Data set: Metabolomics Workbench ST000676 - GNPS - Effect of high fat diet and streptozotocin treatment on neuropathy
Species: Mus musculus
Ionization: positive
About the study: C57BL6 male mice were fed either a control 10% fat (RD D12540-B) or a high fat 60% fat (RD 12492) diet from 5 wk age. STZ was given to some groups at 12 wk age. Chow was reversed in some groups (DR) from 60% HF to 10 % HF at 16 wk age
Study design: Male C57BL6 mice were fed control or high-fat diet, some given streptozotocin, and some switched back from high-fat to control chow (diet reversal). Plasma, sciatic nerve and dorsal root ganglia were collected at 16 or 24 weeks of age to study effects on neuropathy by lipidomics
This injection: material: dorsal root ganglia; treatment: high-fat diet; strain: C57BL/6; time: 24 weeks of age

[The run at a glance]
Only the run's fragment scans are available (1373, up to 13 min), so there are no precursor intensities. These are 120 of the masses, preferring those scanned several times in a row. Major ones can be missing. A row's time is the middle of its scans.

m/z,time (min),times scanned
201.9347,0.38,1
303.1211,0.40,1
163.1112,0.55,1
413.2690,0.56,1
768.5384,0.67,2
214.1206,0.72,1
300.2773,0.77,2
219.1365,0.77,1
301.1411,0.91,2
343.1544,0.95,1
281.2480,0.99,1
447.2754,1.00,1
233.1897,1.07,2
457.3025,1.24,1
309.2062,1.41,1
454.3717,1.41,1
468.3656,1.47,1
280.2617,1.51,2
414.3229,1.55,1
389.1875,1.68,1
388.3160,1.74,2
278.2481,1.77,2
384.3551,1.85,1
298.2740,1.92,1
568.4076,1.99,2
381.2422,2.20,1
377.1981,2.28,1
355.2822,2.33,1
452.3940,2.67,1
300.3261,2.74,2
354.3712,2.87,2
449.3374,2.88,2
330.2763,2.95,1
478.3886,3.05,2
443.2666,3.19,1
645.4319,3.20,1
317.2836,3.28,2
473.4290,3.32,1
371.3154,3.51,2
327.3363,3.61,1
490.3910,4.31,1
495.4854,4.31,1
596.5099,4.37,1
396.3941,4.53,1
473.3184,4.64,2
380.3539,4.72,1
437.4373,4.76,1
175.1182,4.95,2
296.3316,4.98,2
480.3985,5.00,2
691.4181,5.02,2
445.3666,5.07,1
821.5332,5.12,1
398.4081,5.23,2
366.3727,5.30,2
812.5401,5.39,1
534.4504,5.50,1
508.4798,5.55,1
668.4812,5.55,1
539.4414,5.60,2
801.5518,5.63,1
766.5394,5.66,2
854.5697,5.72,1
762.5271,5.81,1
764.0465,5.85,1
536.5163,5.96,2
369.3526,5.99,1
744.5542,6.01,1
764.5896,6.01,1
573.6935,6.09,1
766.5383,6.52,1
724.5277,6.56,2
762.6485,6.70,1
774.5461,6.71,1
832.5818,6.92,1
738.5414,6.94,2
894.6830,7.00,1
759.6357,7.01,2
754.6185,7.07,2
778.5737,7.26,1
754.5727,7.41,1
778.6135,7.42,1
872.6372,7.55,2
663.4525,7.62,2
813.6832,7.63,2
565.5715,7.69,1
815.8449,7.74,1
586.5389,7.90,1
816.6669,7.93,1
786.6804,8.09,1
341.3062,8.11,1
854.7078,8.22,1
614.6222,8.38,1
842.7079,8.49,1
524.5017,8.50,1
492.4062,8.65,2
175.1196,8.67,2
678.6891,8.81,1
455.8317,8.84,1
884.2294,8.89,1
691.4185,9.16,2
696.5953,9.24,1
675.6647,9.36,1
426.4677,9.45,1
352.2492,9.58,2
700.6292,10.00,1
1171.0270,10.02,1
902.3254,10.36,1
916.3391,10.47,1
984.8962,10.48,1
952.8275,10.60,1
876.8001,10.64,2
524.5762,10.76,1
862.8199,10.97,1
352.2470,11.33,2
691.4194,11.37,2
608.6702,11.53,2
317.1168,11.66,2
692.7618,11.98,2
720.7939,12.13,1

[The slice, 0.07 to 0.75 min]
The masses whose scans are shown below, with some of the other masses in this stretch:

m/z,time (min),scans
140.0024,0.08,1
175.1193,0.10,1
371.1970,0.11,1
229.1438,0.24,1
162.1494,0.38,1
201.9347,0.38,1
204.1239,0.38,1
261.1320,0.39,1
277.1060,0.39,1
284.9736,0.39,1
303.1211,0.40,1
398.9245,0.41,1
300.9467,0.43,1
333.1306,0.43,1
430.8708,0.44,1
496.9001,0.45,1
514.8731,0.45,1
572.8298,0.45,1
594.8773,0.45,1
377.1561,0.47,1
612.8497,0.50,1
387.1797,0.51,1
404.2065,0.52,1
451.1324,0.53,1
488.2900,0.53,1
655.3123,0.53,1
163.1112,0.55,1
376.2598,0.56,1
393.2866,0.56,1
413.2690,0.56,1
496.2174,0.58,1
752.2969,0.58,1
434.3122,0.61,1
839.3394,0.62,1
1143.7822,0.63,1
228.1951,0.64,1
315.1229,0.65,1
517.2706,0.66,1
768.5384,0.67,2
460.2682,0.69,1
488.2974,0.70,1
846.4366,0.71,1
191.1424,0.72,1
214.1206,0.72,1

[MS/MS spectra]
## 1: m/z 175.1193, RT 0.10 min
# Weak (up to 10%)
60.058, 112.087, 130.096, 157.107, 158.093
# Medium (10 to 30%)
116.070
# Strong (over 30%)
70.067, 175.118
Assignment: [M+H]+ of Arginine (C6H14N4O2); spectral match. N=C(N)NCCCC(N)C(=O)O.
Assigned peaks: 175.118: precursor; 158.093: C6H12N3O2+ (loss of NH3); 116.070: C5H10NO2+ (*CCCC(N)C(=O)O); 112.087: C5H10N3+ (loss of CH5NO2)

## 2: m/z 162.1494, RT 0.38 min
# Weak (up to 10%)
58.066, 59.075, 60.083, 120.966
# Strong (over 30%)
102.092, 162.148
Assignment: Composition C8H20NO2+; not identified further.
Assigned peaks: 162.148: precursor; 102.092: C5H12NO+ (loss of C3H8O)
Ranked candidates for C8H20NO2 [M]+: CCCOC(O)C[N+](C)(C)C (in silico), p=14%; CC(C)OC(O)C[N+](C)(C)C (in silico), p=7%; 2,4-dihydroxypentyl(trimethyl)azanium, CC(O)CC(O)C[N+](C)(C)C, p=4%; none of these, p=75%

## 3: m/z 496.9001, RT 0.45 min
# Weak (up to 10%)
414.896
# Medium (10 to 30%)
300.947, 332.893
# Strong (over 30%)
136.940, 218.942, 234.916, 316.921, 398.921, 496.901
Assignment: Likely inorganic or metal-containing ion.

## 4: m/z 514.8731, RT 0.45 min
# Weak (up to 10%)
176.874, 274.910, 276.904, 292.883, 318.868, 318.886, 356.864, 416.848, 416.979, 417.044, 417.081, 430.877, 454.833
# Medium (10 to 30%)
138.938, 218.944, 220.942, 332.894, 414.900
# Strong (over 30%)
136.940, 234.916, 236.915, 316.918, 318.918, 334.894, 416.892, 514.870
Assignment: Likely inorganic or metal-containing ion.

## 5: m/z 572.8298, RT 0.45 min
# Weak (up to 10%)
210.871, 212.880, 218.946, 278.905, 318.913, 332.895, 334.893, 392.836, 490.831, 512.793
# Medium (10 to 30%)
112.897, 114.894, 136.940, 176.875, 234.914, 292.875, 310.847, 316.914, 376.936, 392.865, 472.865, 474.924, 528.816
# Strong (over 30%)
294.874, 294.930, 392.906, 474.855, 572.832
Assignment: Likely inorganic or metal-containing ion.

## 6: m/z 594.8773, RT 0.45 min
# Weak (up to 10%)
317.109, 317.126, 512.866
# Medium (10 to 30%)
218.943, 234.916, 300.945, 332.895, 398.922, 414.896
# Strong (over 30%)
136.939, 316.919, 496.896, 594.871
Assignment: Likely inorganic or metal-containing ion.

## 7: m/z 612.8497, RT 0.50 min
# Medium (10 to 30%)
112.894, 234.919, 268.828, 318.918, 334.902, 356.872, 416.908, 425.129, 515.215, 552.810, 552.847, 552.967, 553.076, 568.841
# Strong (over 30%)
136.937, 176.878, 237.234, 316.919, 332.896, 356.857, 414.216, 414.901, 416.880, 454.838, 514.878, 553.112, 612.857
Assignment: Likely inorganic or metal-containing ion.

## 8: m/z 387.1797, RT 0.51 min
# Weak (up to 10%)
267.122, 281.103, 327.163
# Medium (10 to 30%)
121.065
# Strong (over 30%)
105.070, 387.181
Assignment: C22H27O6+; most likely C22H26O6 as [M+H]+. No structure assigned.
Assigned peaks: 387.181: precursor; 281.103: C14H17O6+; 267.122: C14H19O5+; 121.065: C8H9O+; 105.070: C8H9+
Ranked candidates for C22H26O6 [M+H]+: Cc1ccc(C2OC3COC(c4ccc(C)cc4)OC3C(C(O)CO)O2)cc1, p=51%; Cc1ccc(C2OCC(C3OC(c4ccc(C)cc4)OC3C(O)CO)O2)cc1, p=5%; Cc1ccc(C2OCC(C(O)C(O)C3COC(c4ccc(C)cc4)O3)O2)cc1, p=4%; none of these, p=40%

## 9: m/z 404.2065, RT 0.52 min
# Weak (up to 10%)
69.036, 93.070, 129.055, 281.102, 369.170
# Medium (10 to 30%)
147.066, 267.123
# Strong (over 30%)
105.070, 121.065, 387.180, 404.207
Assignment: Elutes with scan 8, and together they fit one molecule, C22H26O6, as [M+H]+ there and [M+NH4]+ here. That would make the ion C22H30NO6+.
Assigned peaks: 404.207: precursor; 387.180: C22H27O6+ (loss of NH3); 369.170: C22H25O5+ (loss of H2O + NH3); 281.102: C14H17O6+; 267.123: C14H19O5+; 147.066: C6H11O4+; 129.055: C6H9O3+; 121.065: C8H9O+; 105.070: C8H9+; 93.070: C7H9+
Ranked candidates for C22H26O6 [M+NH4]+: Cc1ccc(C2OC3COC(c4ccc(C)cc4)OC3C(C(O)CO)O2)cc1, p=47%; Cc1cccc(C2OC3COC(c4cccc(C)c4)OC3C(C(O)CO)O2)c1, p=6%; Cc1ccccc1C1OC2COC(c3ccccc3C)OC2C(C(O)CO)O1, p=5%; Cc1ccc(C2OCC(C3OC(c4ccc(C)cc4)OC3C(O)CO)O2)cc1, p=4%; none of these, p=38%

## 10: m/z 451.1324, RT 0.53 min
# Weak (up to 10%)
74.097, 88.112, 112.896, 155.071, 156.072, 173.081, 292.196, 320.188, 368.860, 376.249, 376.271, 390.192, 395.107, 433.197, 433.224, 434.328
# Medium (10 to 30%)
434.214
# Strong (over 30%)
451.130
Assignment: Low-mass fragments fit 155.071 C8H11O3+, 74.097 C4H12N+.

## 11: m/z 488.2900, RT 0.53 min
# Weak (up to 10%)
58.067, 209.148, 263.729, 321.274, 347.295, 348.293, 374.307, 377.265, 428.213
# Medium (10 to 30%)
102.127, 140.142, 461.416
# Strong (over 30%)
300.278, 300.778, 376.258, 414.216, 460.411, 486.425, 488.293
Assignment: Low-mass fragments fit 140.142 C9H18N+, 102.127 C6H16N+.

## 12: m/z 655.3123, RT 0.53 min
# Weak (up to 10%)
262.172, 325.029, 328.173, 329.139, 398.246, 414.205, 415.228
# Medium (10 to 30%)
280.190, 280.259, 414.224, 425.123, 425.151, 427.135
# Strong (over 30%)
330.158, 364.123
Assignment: Candidate ion formulas, none certain: C40H44N2NaO5+, score 0.25.

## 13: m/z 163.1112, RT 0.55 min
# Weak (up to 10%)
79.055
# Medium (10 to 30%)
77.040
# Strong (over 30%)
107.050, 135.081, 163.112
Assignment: Composition C11H15O+; not identified further.
Assigned peaks: 163.112: precursor; 135.081: C9H11O+ (loss of C2H4); 107.050: C7H7O+ (loss of C4H8)
Ranked candidates for C11H16O2 [M+H-H2O]+: 1-(4-ethoxyphenyl)propan-1-ol, CCOc1ccc(C(O)CC)cc1, p=10%; none of these, p=90%

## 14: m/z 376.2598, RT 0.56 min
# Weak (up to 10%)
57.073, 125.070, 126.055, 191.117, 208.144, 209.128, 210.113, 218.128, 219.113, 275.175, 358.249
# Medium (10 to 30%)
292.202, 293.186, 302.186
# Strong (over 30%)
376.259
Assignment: Composition C21H34N3O3+; not identified further. Likely class: Benzene and substituted derivatives.
Assigned peaks: 376.259: precursor; 358.249: C21H32N3O2+ (loss of H2O); 302.186: C17H24N3O2+ (loss of C4H10O); 293.186: C16H25N2O3+ (loss of C5H9N); 292.202: C16H26N3O2+ (loss of C5H8O); 275.175: C16H23N2O2+; 219.113: C12H15N2O2+; 218.128: C12H16N3O+; 210.113: C11H16NO3+; 209.128: C11H17N2O2+; 208.144: C11H18N3O+; 191.117: C11H15N2O+; 126.055: C6H8NO2+; 125.070: C6H9N2O+

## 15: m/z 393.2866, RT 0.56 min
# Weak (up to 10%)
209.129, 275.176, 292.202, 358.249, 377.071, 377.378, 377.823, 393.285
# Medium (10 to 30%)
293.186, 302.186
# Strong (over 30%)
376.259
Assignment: Tentatively CC(C)(C)C(=O)Nc1cc(NC(=O)C(C)(C)C)cc(NC(=O)C(C)(C)C)c1 (C21H33N3O3, [M+NH4]+).
Assigned peaks: 393.285: precursor; 376.259: C21H34N3O3+ (loss of NH3); 358.249: C21H32N3O2+ (loss of H2O + NH3); 302.186: C19H26O3+•; 293.186: C16H25N2O3+; 292.202: C16H26N3O2+; 275.176: C16H23N2O2+; 209.129: C11H17N2O2+
Ranked candidates for C21H33N3O3 [M+NH4]+: CC(C)(C)C(=O)Nc1cc(NC(=O)C(C)(C)C)cc(NC(=O)C(C)(C)C)c1, p=64%; N-[3,5-bis(2-methylbutanoylamino)phenyl]-2-methylbutanamide, CCC(C)C(=O)Nc1cc(NC(=O)C(C)CC)cc(NC(=O)C(C)CC)c1, p=5%; none of these, p=31%

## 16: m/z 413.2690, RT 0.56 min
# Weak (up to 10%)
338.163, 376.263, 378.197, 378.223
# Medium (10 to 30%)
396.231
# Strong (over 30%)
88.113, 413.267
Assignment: Low-mass fragments fit 88.113 C5H14N+. Candidate ion formulas, none certain: C27H33N4+, score 0.33.

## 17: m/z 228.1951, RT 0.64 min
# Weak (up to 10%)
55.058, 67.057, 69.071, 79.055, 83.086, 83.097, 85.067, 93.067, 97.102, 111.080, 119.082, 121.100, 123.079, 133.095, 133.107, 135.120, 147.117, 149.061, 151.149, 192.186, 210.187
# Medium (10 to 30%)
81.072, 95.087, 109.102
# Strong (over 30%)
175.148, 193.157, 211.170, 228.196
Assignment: Composition C13H26NO2+; not identified further.

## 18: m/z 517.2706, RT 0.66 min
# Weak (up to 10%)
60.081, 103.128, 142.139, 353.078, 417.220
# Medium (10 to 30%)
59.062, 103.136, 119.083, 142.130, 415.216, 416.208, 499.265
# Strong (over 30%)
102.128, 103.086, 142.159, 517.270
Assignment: Low-mass fragments fit 142.159 C9H20N+, 103.086 C4H11N2O+, 102.128 C6H16N+.

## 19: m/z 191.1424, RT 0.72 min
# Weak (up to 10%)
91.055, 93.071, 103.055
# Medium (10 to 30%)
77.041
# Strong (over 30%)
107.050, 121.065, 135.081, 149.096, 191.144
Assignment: Composition C13H19O+; not identified further.
Assigned peaks: 191.144: precursor; 149.096: C10H13O+ (loss of C3H6); 135.081: C9H11O+ (loss of C4H8); 121.065: C8H9O+ (loss of C5H10); 103.055: C8H7+ (loss of C5H12O)

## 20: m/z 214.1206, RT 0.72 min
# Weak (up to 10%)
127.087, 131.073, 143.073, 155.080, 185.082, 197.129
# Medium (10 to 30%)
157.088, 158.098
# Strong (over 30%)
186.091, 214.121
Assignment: C14H16NO+; most likely C14H15NO as [M+H]+. No structure assigned.
Assigned peaks: 214.121: precursor; 186.091: C12H12NO+ (loss of C2H4); 185.082: C12H11NO+•; 157.088: C11H11N+•

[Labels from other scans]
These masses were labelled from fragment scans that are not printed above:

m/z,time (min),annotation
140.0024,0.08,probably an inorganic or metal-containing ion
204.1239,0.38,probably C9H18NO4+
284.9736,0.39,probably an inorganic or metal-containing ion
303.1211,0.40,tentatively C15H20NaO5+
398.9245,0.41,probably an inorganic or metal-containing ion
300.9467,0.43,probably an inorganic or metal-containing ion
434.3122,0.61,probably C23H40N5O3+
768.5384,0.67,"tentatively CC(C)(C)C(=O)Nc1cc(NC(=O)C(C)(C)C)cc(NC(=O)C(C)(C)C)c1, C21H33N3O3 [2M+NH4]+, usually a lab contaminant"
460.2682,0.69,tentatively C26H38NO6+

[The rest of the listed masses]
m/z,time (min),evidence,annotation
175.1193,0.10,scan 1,"putatively Arginine, C6H14N4O2 [M+H]+"
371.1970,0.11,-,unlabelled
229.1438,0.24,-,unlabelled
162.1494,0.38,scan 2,C8H20NO2+
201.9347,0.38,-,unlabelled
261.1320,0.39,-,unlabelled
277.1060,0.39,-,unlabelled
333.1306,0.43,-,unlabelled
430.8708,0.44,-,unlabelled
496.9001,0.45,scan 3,probably an inorganic or metal-containing ion
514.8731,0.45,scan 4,probably an inorganic or metal-containing ion
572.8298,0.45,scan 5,probably an inorganic or metal-containing ion
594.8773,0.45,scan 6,probably an inorganic or metal-containing ion
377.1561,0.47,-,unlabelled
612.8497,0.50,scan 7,probably an inorganic or metal-containing ion
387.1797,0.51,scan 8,probably C22H26O6 [M+H]+
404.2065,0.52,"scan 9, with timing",probably [M+NH4]+ of the molecule that gives 387.1797 (C22H26O6)
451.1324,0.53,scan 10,unlabelled
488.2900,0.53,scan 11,unlabelled
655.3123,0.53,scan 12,unlabelled
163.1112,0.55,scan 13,C11H15O+
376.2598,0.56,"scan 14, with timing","probably [M+H]+ of the molecule that gives 393.2866 (C21H33N3O3), usually a lab contaminant"
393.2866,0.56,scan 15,"tentatively CC(C)(C)C(=O)Nc1cc(NC(=O)C(C)(C)C)cc(NC(=O)C(C)(C)C)c1, C21H33N3O3 [M+NH4]+, usually a lab contaminant"
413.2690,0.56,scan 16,unlabelled
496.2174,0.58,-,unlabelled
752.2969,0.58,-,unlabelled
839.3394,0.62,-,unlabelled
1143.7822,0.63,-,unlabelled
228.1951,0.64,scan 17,probably C13H26NO2+
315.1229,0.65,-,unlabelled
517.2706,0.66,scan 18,unlabelled
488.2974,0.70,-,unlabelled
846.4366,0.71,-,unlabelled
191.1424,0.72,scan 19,C13H19O+
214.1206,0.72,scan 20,probably C14H15NO [M+H]+

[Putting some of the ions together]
- At 0.51 min, 2 masses probably come from one molecule, C22H26O6: 387.1797 [M+H]+ and 404.2065 [M+NH4]+.
- At 0.56 min, 2 masses probably come from one molecule, tentatively CC(C)(C)C(=O)Nc1cc(NC(=O)C(C)(C)C)cc(NC(=O)C(C)(C)C)c1 (C21H33N3O3), usually a lab contaminant: 393.2866 [M+NH4]+ and 376.2598 [M+H]+.